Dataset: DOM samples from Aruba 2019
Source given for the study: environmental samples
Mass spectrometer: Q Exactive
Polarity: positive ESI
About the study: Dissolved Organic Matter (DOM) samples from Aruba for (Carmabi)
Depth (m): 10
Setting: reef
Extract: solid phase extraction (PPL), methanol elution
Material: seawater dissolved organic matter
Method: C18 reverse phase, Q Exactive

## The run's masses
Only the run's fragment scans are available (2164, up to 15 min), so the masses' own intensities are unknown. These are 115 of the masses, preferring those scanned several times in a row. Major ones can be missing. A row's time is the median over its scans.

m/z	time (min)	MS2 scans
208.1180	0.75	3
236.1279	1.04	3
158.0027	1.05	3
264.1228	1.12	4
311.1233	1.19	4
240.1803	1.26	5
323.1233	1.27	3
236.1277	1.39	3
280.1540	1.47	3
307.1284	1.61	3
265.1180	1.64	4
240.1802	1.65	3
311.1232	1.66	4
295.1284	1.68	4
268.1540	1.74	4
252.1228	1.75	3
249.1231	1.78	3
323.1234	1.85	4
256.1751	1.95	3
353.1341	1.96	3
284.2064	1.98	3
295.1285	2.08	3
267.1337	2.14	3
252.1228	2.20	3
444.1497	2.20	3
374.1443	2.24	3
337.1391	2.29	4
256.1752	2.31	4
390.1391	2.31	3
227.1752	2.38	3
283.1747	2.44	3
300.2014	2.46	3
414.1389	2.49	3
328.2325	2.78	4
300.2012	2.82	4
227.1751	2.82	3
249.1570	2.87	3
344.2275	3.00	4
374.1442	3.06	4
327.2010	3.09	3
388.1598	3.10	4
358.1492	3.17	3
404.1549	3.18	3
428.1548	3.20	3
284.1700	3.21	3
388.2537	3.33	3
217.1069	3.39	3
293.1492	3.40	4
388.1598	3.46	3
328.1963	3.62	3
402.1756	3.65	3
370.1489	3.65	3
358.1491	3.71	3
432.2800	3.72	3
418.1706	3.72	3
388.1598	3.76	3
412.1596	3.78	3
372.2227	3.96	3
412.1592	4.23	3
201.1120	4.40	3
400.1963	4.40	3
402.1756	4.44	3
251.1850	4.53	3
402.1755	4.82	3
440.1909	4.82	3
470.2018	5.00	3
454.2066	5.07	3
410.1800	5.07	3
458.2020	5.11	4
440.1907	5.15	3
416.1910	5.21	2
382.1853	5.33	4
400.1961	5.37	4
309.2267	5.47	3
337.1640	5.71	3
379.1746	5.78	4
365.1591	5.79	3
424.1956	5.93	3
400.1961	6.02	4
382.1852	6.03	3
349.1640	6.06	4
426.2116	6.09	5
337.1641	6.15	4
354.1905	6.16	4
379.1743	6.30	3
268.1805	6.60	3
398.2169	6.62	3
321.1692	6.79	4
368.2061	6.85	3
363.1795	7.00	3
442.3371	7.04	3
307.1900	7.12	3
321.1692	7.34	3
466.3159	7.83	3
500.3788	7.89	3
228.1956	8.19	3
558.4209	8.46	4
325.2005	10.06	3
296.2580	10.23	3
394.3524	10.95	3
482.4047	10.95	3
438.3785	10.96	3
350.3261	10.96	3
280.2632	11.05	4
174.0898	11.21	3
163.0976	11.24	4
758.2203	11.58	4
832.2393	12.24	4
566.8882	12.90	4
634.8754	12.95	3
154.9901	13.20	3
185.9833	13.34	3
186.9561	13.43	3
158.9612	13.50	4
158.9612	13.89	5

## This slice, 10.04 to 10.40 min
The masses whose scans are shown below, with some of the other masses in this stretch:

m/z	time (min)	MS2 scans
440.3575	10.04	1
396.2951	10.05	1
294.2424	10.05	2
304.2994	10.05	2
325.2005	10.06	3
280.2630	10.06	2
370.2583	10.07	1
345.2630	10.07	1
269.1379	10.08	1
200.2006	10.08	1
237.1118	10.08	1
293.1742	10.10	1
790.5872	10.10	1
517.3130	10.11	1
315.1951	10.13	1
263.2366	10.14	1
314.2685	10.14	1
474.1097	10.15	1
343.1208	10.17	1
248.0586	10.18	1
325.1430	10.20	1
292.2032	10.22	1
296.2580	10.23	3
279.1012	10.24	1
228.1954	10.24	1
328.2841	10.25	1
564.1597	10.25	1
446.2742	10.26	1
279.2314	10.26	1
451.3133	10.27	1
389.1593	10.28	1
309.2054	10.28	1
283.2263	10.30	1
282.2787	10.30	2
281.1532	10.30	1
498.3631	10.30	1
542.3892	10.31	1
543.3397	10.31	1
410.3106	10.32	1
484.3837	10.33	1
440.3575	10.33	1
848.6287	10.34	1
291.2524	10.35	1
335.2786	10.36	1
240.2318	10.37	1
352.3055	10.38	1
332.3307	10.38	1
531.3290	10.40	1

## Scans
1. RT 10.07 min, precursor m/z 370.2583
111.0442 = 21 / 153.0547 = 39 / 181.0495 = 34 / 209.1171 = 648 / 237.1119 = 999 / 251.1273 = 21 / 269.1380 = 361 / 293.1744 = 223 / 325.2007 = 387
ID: Tentative composition C20H36NO5+.
Peaks: m/z 209.1171 C12H17O3+; m/z 269.1380 C14H21O5+; m/z 293.1744 C17H25O4+; m/z 325.2007 C18H29O5+

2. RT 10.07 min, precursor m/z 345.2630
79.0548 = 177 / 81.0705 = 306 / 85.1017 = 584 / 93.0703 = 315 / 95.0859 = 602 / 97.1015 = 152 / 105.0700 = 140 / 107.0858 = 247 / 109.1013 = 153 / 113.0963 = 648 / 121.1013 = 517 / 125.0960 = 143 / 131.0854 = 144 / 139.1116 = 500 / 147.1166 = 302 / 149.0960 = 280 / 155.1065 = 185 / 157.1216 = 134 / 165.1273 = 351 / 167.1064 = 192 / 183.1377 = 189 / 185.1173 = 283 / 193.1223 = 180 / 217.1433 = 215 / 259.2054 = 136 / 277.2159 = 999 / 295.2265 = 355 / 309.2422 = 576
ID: A weak lead: FA 18:1;O3 methyl ester, C19H36O5, [M+H]+.
Peaks: m/z 79.0548 C6H7+; m/z 81.0705 C6H9+; m/z 85.1017 C6H13+; m/z 93.0703 C7H9+; m/z 95.0859 C7H11+; m/z 97.1015 C7H13+; m/z 105.0700 C8H9+; m/z 107.0858 C8H11+; m/z 109.1013 C8H13+; m/z 113.0963 C7H13O+; m/z 121.1013 C9H13+; m/z 125.0960 C8H13O+; m/z 131.0854 C10H11+; m/z 139.1116 C9H15O+; m/z 147.1166 C11H15+; m/z 149.0960 C10H13O+; m/z 155.1065 C9H15O2+; m/z 157.1216 C9H17O2+; m/z 165.1273 C11H17O+; m/z 167.1064 C10H15O2+; m/z 183.1377 C11H19O2+; m/z 185.1173 C10H17O3+; m/z 217.1433 C11H21O4+; m/z 259.2054 C18H27O+; m/z 277.2159 C18H29O2+; m/z 295.2265 C18H31O3+; m/z 309.2422 C19H33O3+

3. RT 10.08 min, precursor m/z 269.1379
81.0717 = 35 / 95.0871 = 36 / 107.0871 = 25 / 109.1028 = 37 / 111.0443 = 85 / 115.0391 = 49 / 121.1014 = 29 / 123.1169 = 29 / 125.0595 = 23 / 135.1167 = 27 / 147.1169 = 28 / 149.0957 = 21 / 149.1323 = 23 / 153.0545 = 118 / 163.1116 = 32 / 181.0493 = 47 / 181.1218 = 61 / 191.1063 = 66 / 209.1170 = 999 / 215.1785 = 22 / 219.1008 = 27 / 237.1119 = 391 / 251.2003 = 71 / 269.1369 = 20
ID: Composition C14H21O5+; not identified further.
Peaks: m/z 111.0443 C6H7O2+; m/z 115.0391 C5H7O3+; m/z 153.0545 C8H9O3+; m/z 181.0493 C9H9O4+; m/z 181.1218 C11H17O2+; m/z 191.1063 C12H15O2+; m/z 209.1170 C12H17O3+; m/z 237.1119 C13H17O4+; m/z 269.1369 precursor

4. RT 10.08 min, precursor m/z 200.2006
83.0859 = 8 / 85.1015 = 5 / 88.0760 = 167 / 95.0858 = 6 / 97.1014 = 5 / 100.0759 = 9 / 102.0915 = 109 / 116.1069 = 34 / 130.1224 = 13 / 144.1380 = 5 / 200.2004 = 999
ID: Likely Dodecanamide, CCCCCCCCCCCC(N)=O or a close isomer (C12H25NO, [M+H]+). Class: Fatty Acyls.
Peaks: m/z 83.0859 C6H11+; m/z 88.0760 C4H10NO+; m/z 100.0759 C5H10NO+; m/z 102.0915 C5H12NO+; m/z 116.1069 C6H14NO+; m/z 130.1224 C7H16NO+; m/z 200.2004 precursor

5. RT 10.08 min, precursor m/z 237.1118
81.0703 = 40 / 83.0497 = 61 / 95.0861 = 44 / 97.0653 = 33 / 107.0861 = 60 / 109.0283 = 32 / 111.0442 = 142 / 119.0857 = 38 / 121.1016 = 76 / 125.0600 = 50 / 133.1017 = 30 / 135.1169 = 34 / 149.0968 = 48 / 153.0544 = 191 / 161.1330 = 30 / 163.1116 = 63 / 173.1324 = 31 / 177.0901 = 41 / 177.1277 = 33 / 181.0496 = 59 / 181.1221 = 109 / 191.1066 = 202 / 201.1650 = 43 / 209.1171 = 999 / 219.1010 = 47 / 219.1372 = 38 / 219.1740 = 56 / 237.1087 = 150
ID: Composition C13H17O4+; not identified further.
Peaks: m/z 81.0703 C6H9+; m/z 83.0497 C5H7O+; m/z 95.0861 C7H11+; m/z 107.0861 C8H11+; m/z 111.0442 C6H7O2+; m/z 121.1016 C9H13+; m/z 125.0600 C7H9O2+; m/z 149.0968 C10H13O+; m/z 153.0544 C8H9O3+; m/z 163.1116 C11H15O+; m/z 181.0496 C9H9O4+; m/z 181.1221 C11H17O2+; m/z 191.1066 C12H15O2+; m/z 209.1171 C12H17O3+; m/z 219.1010 C13H15O3+

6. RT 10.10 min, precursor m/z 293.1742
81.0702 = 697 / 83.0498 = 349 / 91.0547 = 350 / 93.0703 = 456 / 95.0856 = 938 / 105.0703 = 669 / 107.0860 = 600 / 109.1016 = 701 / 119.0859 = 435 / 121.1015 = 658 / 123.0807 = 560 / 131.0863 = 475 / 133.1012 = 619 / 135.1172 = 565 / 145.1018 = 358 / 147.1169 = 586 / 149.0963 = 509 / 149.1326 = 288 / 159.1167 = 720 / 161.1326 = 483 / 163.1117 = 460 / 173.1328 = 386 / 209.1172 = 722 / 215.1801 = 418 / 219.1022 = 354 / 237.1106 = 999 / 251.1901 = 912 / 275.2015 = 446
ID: Tentative composition C17H25O4+.
Peaks: m/z 81.0702 C6H9+; m/z 83.0498 C5H7O+; m/z 91.0547 C7H7+; m/z 93.0703 C7H9+; m/z 95.0856 C7H11+; m/z 105.0703 C8H9+; m/z 107.0860 C8H11+; m/z 109.1016 C8H13+; m/z 119.0859 C9H11+; m/z 121.1015 C9H13+; m/z 123.0807 C8H11O+; m/z 131.0863 C10H11+; m/z 133.1012 C10H13+; m/z 135.1172 C10H15+; m/z 145.1018 C11H13+; m/z 147.1169 C11H15+; m/z 149.0963 C10H13O+; m/z 149.1326 C11H17+; m/z 159.1167 C12H15+; m/z 161.1326 C12H17+; m/z 163.1117 C11H15O+; m/z 173.1328 C13H17+; m/z 209.1172 C12H17O3+; m/z 215.1801 C16H23+; m/z 219.1022 C13H15O3+

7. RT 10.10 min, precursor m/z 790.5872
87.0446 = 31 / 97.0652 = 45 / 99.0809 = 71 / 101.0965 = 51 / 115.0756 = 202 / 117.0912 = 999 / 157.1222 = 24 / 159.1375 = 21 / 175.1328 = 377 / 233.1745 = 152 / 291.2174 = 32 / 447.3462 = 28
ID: [M+NH4]+ of C39H80O14, probably CC(O)COC(C)COC(C)COC(C)COC(C)COC(C)COC(C)COC(C)COC(C)COC(C)COC(C)COC(C)COC(C)CO. Class: Organooxygen compounds.
Peaks: m/z 97.0652 C6H9O+; m/z 99.0809 C6H11O+; m/z 101.0965 C6H13O+; m/z 115.0756 C6H11O2+; m/z 117.0912 C6H13O2+; m/z 175.1328 C9H19O3+; m/z 233.1745 C12H25O4+
Possible structures for C39H80O14 [M+NH4]+ (probability): 0.76 CC(O)COC(C)COC(C)COC(C)COC(C)COC(C)COC(C)COC(C)COC(C)COC(C)COC(C)COC(C)COC(C)CO; 0.24 none of these

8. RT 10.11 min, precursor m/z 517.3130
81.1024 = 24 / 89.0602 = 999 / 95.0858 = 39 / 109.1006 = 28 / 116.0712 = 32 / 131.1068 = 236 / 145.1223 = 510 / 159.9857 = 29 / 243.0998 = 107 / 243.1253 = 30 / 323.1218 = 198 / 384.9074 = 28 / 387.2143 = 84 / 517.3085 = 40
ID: Ion C23H50O10P+, likely [M+H]+ of C23H49O10P; structure open.
Peaks: m/z 89.0602 C4H9O2+; m/z 131.1068 C7H15O2+; m/z 145.1223 C8H17O2+; m/z 243.0998 C8H20O6P+; m/z 387.2143 C16H36O8P+; m/z 517.3085 precursor
Possible structures for C23H49O10P [M+H]+ (probability): 0.16 CCCCOCCOCCOP(=O)(OCCOCCOCCC)OCCOCCOCCCC (in silico); 0.84 none of these

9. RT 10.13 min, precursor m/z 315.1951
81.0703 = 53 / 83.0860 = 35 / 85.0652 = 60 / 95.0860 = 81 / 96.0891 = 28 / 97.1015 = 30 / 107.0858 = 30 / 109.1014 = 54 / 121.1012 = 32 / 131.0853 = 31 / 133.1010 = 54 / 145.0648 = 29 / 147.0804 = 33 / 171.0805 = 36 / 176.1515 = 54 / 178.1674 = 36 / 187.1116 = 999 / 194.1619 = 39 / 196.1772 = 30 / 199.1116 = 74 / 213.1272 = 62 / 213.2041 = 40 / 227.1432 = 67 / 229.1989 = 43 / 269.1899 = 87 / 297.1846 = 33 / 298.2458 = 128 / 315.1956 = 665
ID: Tentative: 1,4a-dimethyl-9-oxo-7-propan-2-yl-3,4,10,10a-tetrahydro-2H-phenanthrene-1-carboxylic acid (C20H26O3, [M+H]+), CC12CCCC(C)(C(=O)O)C1CC(=O)c1cc(C(C)C)ccc12, or a close isomer. (Lipids and lipid-like molecules / Prenol lipids).
Peaks: m/z 131.0853 C10H11+; m/z 145.0648 C10H9O+; m/z 147.0804 C10H11O+; m/z 171.0805 C12H11O+; m/z 187.1116 C13H15O+; m/z 199.1116 C14H15O+; m/z 213.1272 C15H17O+; m/z 227.1432 C16H19O+; m/z 269.1899 C19H25O+; m/z 315.1956 precursor

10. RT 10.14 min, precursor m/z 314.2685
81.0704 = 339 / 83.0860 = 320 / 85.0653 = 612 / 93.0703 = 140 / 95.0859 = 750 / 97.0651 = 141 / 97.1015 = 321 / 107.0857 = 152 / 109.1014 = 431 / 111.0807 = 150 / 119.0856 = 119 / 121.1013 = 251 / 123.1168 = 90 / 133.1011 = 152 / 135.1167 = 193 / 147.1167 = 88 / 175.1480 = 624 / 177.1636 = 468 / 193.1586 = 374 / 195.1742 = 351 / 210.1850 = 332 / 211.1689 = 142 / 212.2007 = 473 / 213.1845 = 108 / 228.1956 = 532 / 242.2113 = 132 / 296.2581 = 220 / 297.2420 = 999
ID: Composition C18H36NO3+; not identified further.
Peaks: m/z 81.0704 C6H9+; m/z 83.0860 C6H11+; m/z 85.0653 C5H9O+; m/z 93.0703 C7H9+; m/z 95.0859 C7H11+; m/z 97.0651 C6H9O+; m/z 97.1015 C7H13+; m/z 107.0857 C8H11+; m/z 109.1014 C8H13+; m/z 111.0807 C7H11O+; m/z 119.0856 C9H11+; m/z 121.1013 C9H13+; m/z 123.1168 C9H15+; m/z 133.1011 C10H13+; m/z 135.1167 C10H15+; m/z 147.1167 C11H15+; m/z 195.1742 C13H23O+; m/z 210.1850 C13H24NO+; m/z 211.1689 C13H23O2+; m/z 212.2007 C13H26NO+; m/z 213.1845 C13H25O2+; m/z 228.1956 C13H26NO2+; m/z 242.2113 C14H28NO2+; m/z 296.2581 C18H34NO2+; m/z 297.2420 C18H33O3+

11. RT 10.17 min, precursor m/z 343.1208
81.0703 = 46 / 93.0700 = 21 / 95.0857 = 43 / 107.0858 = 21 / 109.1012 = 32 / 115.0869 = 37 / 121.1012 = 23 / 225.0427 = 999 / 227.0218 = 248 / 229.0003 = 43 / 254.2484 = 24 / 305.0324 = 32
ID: Likely siloxane background ion.

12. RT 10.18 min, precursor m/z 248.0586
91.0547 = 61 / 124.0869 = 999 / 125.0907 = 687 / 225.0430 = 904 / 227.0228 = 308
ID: Likely siloxane background ion.

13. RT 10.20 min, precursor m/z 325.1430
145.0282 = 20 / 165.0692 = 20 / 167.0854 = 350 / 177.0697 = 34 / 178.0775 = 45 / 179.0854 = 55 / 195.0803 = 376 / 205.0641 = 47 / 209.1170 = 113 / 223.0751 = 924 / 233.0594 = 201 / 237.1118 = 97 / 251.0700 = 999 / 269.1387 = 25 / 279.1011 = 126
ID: Composition C20H21O4+; not identified further.
Peaks: m/z 167.0854 C13H11+; m/z 179.0854 C14H11+; m/z 195.0803 C14H11O+; m/z 205.0641 C15H9O+; m/z 209.1170 C12H17O3+; m/z 223.0751 C15H11O2+; m/z 237.1118 C13H17O4+; m/z 251.0700 C16H11O3+; m/z 279.1011 C18H15O3+

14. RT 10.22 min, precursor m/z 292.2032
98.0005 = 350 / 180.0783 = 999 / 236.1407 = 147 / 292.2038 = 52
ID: Ion C14H31NO3P+, likely [M+H]+ of C14H30NO3P; structure open. Class: Organic phosphoric acids and derivatives.
Peaks: m/z 180.0783 C6H15NO3P+; m/z 236.1407 C10H23NO3P+; m/z 292.2038 precursor
Possible structures for C14H30NO3P [M+H]+ (probability): 0.10 N-[bis[(2-methylpropan-2-yl)oxy]phosphoryl]cyclohexanamine, CC(C)(C)OP(=O)(NC1CCCCC1)OC(C)(C)C; 0.07 N-dibutoxyphosphorylcyclohexanamine, CCCCOP(=O)(NC1CCCCC1)OCCCC; 0.83 none of these

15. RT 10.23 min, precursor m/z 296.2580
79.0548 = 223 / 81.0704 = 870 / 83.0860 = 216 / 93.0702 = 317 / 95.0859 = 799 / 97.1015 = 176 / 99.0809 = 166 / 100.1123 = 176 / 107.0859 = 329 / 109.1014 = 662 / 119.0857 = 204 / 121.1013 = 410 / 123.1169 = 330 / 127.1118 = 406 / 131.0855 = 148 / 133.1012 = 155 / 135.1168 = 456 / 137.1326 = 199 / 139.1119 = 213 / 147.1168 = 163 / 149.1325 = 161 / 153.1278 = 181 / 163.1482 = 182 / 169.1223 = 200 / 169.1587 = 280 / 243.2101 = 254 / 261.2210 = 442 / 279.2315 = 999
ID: Composition C18H34NO2+; not identified further.
Peaks: m/z 79.0548 C6H7+; m/z 81.0704 C6H9+; m/z 83.0860 C6H11+; m/z 93.0702 C7H9+; m/z 95.0859 C7H11+; m/z 97.1015 C7H13+; m/z 99.0809 C6H11O+; m/z 107.0859 C8H11+; m/z 109.1014 C8H13+; m/z 119.0857 C9H11+; m/z 121.1013 C9H13+; m/z 123.1169 C9H15+; m/z 127.1118 C8H15O+; m/z 131.0855 C10H11+; m/z 133.1012 C10H13+; m/z 135.1168 C10H15+; m/z 137.1326 C10H17+; m/z 139.1119 C9H15O+; m/z 147.1168 C11H15+; m/z 149.1325 C11H17+; m/z 153.1278 C10H17O+; m/z 163.1482 C12H19+; m/z 169.1223 C10H17O2+; m/z 169.1587 C11H21O+; m/z 243.2101 C18H27+; m/z 261.2210 C18H29O+; m/z 279.2315 C18H31O2+

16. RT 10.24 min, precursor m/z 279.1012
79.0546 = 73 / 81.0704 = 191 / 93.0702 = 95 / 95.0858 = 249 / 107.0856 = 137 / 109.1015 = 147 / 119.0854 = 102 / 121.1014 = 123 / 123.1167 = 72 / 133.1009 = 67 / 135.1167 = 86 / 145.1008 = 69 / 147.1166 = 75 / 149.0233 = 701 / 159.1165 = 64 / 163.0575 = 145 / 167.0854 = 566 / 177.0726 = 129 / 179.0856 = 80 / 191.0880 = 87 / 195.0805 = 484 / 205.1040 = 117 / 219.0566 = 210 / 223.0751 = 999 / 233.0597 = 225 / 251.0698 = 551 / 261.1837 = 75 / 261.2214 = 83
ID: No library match. Candidate ion formulas, none certain: C18H15O3+, score 0.83; C10H19N2O5S+, score 0.14. If C18H15O3+: fragment formulas: 251.0698 C16H11O3+, 233.0597 C16H9O2+, 223.0751 C15H11O2+, 195.0805 C14H11O+, 179.0856 C14H11+, 167.0854 C13H11+, 149.0233 C8H5O3+, 93.0702 C7H9+, 81.0704 C6H9+, 79.0546 C6H7+. Precursor loses C2H4 to 251.0698, C2H6O to 233.0597.

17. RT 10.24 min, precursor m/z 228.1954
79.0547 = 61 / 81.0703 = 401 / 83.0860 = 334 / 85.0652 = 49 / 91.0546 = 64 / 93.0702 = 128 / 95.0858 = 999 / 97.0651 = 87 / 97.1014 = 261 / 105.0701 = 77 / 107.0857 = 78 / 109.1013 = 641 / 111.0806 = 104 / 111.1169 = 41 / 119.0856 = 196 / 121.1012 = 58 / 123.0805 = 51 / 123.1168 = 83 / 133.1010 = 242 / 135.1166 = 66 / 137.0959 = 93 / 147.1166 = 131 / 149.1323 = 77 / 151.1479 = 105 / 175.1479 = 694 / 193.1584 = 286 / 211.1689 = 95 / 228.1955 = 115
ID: Composition C13H26NO2+; not identified further. Class: Fatty Acyls.
Peaks: m/z 79.0547 C6H7+; m/z 81.0703 C6H9+; m/z 83.0860 C6H11+; m/z 85.0652 C5H9O+; m/z 91.0546 C7H7+; m/z 93.0702 C7H9+; m/z 95.0858 C7H11+; m/z 97.0651 C6H9O+; m/z 97.1014 C7H13+; m/z 105.0701 C8H9+; m/z 107.0857 C8H11+; m/z 109.1013 C8H13+; m/z 111.0806 C7H11O+; m/z 111.1169 C8H15+; m/z 119.0856 C9H11+; m/z 121.1012 C9H13+; m/z 123.0805 C8H11O+; m/z 123.1168 C9H15+; m/z 133.1010 C10H13+; m/z 135.1166 C10H15+; m/z 147.1166 C11H15+; m/z 149.1323 C11H17+; m/z 151.1479 C11H19+; m/z 175.1479 C13H19+; m/z 193.1584 C13H21O+; m/z 211.1689 C13H23O2+; m/z 228.1955 precursor

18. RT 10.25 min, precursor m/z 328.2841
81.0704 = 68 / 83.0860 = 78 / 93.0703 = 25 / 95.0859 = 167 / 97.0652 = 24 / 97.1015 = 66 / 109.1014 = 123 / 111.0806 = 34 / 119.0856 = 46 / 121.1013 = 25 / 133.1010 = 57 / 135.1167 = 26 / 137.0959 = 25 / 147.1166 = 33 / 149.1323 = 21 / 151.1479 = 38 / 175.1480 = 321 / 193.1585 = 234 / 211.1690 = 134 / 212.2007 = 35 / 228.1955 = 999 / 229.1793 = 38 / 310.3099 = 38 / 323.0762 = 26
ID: Composition C19H38NO3+; not identified further. This scan alone may not settle the call.
Peaks: m/z 81.0704 C6H9+; m/z 83.0860 C6H11+; m/z 95.0859 C7H11+; m/z 97.1015 C7H13+; m/z 109.1014 C8H13+; m/z 119.0856 C9H11+; m/z 133.1010 C10H13+; m/z 175.1480 C13H19+; m/z 211.1690 C13H23O2+; m/z 228.1955 C13H26NO2+

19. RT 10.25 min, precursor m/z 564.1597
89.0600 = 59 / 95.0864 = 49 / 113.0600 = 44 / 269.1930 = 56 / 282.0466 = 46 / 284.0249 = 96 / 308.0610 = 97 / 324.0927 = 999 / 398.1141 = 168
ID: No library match. Formula: undetermined. Small ions: 89.0600 C4H9O2+.

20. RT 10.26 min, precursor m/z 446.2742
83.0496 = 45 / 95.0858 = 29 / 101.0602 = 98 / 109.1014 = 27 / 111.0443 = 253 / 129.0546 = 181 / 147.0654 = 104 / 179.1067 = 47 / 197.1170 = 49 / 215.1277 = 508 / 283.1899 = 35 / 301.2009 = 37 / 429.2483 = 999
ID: Composition C22H40NO8+; not identified further.
Peaks: m/z 83.0496 C5H7O+; m/z 101.0602 C5H9O2+; m/z 111.0443 C6H7O2+; m/z 129.0546 C6H9O3+; m/z 147.0654 C6H11O4+; m/z 179.1067 C11H15O2+; m/z 197.1170 C11H17O3+; m/z 215.1277 C11H19O4+; m/z 429.2483 C22H37O8+

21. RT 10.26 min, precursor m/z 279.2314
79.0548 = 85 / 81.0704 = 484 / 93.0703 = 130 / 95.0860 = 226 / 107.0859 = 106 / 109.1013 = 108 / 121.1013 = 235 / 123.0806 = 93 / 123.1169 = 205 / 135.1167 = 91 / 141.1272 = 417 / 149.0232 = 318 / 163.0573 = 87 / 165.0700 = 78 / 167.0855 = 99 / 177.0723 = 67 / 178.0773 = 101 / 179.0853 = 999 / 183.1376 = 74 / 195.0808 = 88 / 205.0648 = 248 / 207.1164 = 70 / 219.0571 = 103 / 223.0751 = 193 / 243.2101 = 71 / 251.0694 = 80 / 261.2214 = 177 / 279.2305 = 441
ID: Composition C18H31O2+; not identified further.
Peaks: m/z 79.0548 C6H7+; m/z 81.0704 C6H9+; m/z 93.0703 C7H9+; m/z 95.0860 C7H11+; m/z 107.0859 C8H11+; m/z 109.1013 C8H13+; m/z 121.1013 C9H13+; m/z 123.0806 C8H11O+; m/z 123.1169 C9H15+; m/z 135.1167 C10H15+; m/z 141.1272 C9H17O+; m/z 183.1376 C11H19O2+; m/z 243.2101 C18H27+; m/z 261.2214 C18H29O+; m/z 279.2305 precursor

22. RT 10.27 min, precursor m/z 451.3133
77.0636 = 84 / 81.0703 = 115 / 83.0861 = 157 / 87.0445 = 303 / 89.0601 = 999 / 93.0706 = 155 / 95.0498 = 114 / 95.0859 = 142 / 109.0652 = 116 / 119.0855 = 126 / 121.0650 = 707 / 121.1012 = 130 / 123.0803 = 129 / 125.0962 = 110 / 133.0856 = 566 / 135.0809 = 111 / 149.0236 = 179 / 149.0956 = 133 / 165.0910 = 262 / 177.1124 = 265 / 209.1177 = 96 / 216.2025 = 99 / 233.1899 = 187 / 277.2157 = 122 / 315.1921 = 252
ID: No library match. Formula: undetermined. Small ions: 135.0809 C9H11O+, 133.0856 C6H13O3+, 125.0962 C8H13O+, 123.0803 C8H11O+, 121.1012 C9H13+, 121.0650 C8H9O+, 119.0855 C9H11+, 109.0652 C7H9O+, 95.0859 C7H11+, 95.0498 C6H7O+, 89.0601 C4H9O2+, 87.0445 C4H7O2+, 83.0861 C6H11+, 81.0703 C6H9+. Possible markers: 133.0856 (polyethylene glycol unit), 89.0601 (polyethylene glycol unit).

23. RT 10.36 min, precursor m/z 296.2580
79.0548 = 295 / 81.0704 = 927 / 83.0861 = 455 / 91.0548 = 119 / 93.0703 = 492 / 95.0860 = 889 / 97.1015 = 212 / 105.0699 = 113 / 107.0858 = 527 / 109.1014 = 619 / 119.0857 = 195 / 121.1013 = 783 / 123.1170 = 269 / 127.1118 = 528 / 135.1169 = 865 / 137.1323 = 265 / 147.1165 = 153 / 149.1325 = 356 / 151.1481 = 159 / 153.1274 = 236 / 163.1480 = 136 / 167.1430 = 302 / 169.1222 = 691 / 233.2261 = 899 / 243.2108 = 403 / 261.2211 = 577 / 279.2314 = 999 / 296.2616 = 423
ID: Composition C18H34NO2+; not identified further.
Peaks: m/z 79.0548 C6H7+; m/z 81.0704 C6H9+; m/z 83.0861 C6H11+; m/z 91.0548 C7H7+; m/z 93.0703 C7H9+; m/z 95.0860 C7H11+; m/z 97.1015 C7H13+; m/z 105.0699 C8H9+; m/z 107.0858 C8H11+; m/z 109.1014 C8H13+; m/z 119.0857 C9H11+; m/z 121.1013 C9H13+; m/z 123.1170 C9H15+; m/z 127.1118 C8H15O+; m/z 135.1169 C10H15+; m/z 137.1323 C10H17+; m/z 147.1165 C11H15+; m/z 149.1325 C11H17+; m/z 151.1481 C11H19+; m/z 153.1274 C10H17O+; m/z 163.1480 C12H19+; m/z 167.1430 C11H19O+; m/z 169.1222 C10H17O2+; m/z 233.2261 C17H29+; m/z 243.2108 C18H27+; m/z 261.2211 C18H29O+; m/z 279.2314 C18H31O2+; m/z 296.2616 precursor

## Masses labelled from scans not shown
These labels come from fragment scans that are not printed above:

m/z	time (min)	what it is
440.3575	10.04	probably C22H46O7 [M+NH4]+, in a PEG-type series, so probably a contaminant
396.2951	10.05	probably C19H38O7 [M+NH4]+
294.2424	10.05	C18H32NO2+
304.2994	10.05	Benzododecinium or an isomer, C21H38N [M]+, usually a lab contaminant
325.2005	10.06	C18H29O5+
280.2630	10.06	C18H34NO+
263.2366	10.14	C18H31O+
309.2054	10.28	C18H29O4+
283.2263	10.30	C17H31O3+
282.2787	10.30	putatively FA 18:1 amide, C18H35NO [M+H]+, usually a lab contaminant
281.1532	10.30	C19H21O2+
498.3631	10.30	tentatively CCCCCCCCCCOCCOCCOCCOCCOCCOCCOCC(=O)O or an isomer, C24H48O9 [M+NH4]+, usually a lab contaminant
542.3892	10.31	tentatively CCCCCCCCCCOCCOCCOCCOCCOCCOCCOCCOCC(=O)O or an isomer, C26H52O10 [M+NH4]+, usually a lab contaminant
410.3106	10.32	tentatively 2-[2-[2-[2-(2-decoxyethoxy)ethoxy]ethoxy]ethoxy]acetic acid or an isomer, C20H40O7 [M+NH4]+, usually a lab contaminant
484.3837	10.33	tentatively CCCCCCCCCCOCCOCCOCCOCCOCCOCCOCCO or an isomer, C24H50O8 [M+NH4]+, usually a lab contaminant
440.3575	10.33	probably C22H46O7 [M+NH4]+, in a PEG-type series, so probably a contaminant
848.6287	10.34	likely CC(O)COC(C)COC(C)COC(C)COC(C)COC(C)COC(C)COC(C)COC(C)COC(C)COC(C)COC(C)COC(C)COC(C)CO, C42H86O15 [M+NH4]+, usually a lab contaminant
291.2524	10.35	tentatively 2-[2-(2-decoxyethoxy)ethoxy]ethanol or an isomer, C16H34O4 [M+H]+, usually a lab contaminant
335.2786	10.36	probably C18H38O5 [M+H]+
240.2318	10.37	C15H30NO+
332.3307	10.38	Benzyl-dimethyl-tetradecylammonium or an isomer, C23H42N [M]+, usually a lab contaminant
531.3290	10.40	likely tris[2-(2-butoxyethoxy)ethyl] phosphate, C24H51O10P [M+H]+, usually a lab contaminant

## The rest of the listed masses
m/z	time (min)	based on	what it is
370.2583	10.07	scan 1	tentatively C20H36NO5+
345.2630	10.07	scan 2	tentatively FA 18:1;O3 methyl ester, C19H36O5 [M+H]+
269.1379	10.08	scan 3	C14H21O5+
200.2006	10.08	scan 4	likely Dodecanamide or an isomer, C12H25NO [M+H]+, usually a lab contaminant
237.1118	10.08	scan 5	C13H17O4+
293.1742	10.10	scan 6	tentatively C17H25O4+
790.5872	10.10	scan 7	likely CC(O)COC(C)COC(C)COC(C)COC(C)COC(C)COC(C)COC(C)COC(C)COC(C)COC(C)COC(C)COC(C)CO, C39H80O14 [M+NH4]+, usually a lab contaminant
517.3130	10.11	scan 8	probably C23H49O10P [M+H]+
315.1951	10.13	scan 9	tentatively 1,4a-dimethyl-9-oxo-7-propan-2-yl-3,4,10,10a-tetrahydro-2H-phenanthrene-1-carboxylic acid or an isomer, C20H26O3 [M+H]+
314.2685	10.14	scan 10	C18H36NO3+
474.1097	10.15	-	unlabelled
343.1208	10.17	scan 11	probably a siloxane background ion
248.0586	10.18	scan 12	probably a siloxane background ion
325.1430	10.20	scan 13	C20H21O4+
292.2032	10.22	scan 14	probably C14H30NO3P [M+H]+
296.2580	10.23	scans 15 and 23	C18H34NO2+
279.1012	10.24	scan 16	unlabelled
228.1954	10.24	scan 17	C13H26NO2+
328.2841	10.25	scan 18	probably C19H38NO3+
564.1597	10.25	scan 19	unlabelled
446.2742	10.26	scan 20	C22H40NO8+
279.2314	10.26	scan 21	C18H31O2+
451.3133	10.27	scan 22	unlabelled
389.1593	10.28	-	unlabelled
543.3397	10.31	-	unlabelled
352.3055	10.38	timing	probably [M+NH4]+ of the molecule that gives 335.2786 (C18H38O5)

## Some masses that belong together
- At 10.36 min, 2 masses probably come from one molecule, C18H38O5: 335.2786 [M+H]+ and 352.3055 [M+NH4]+.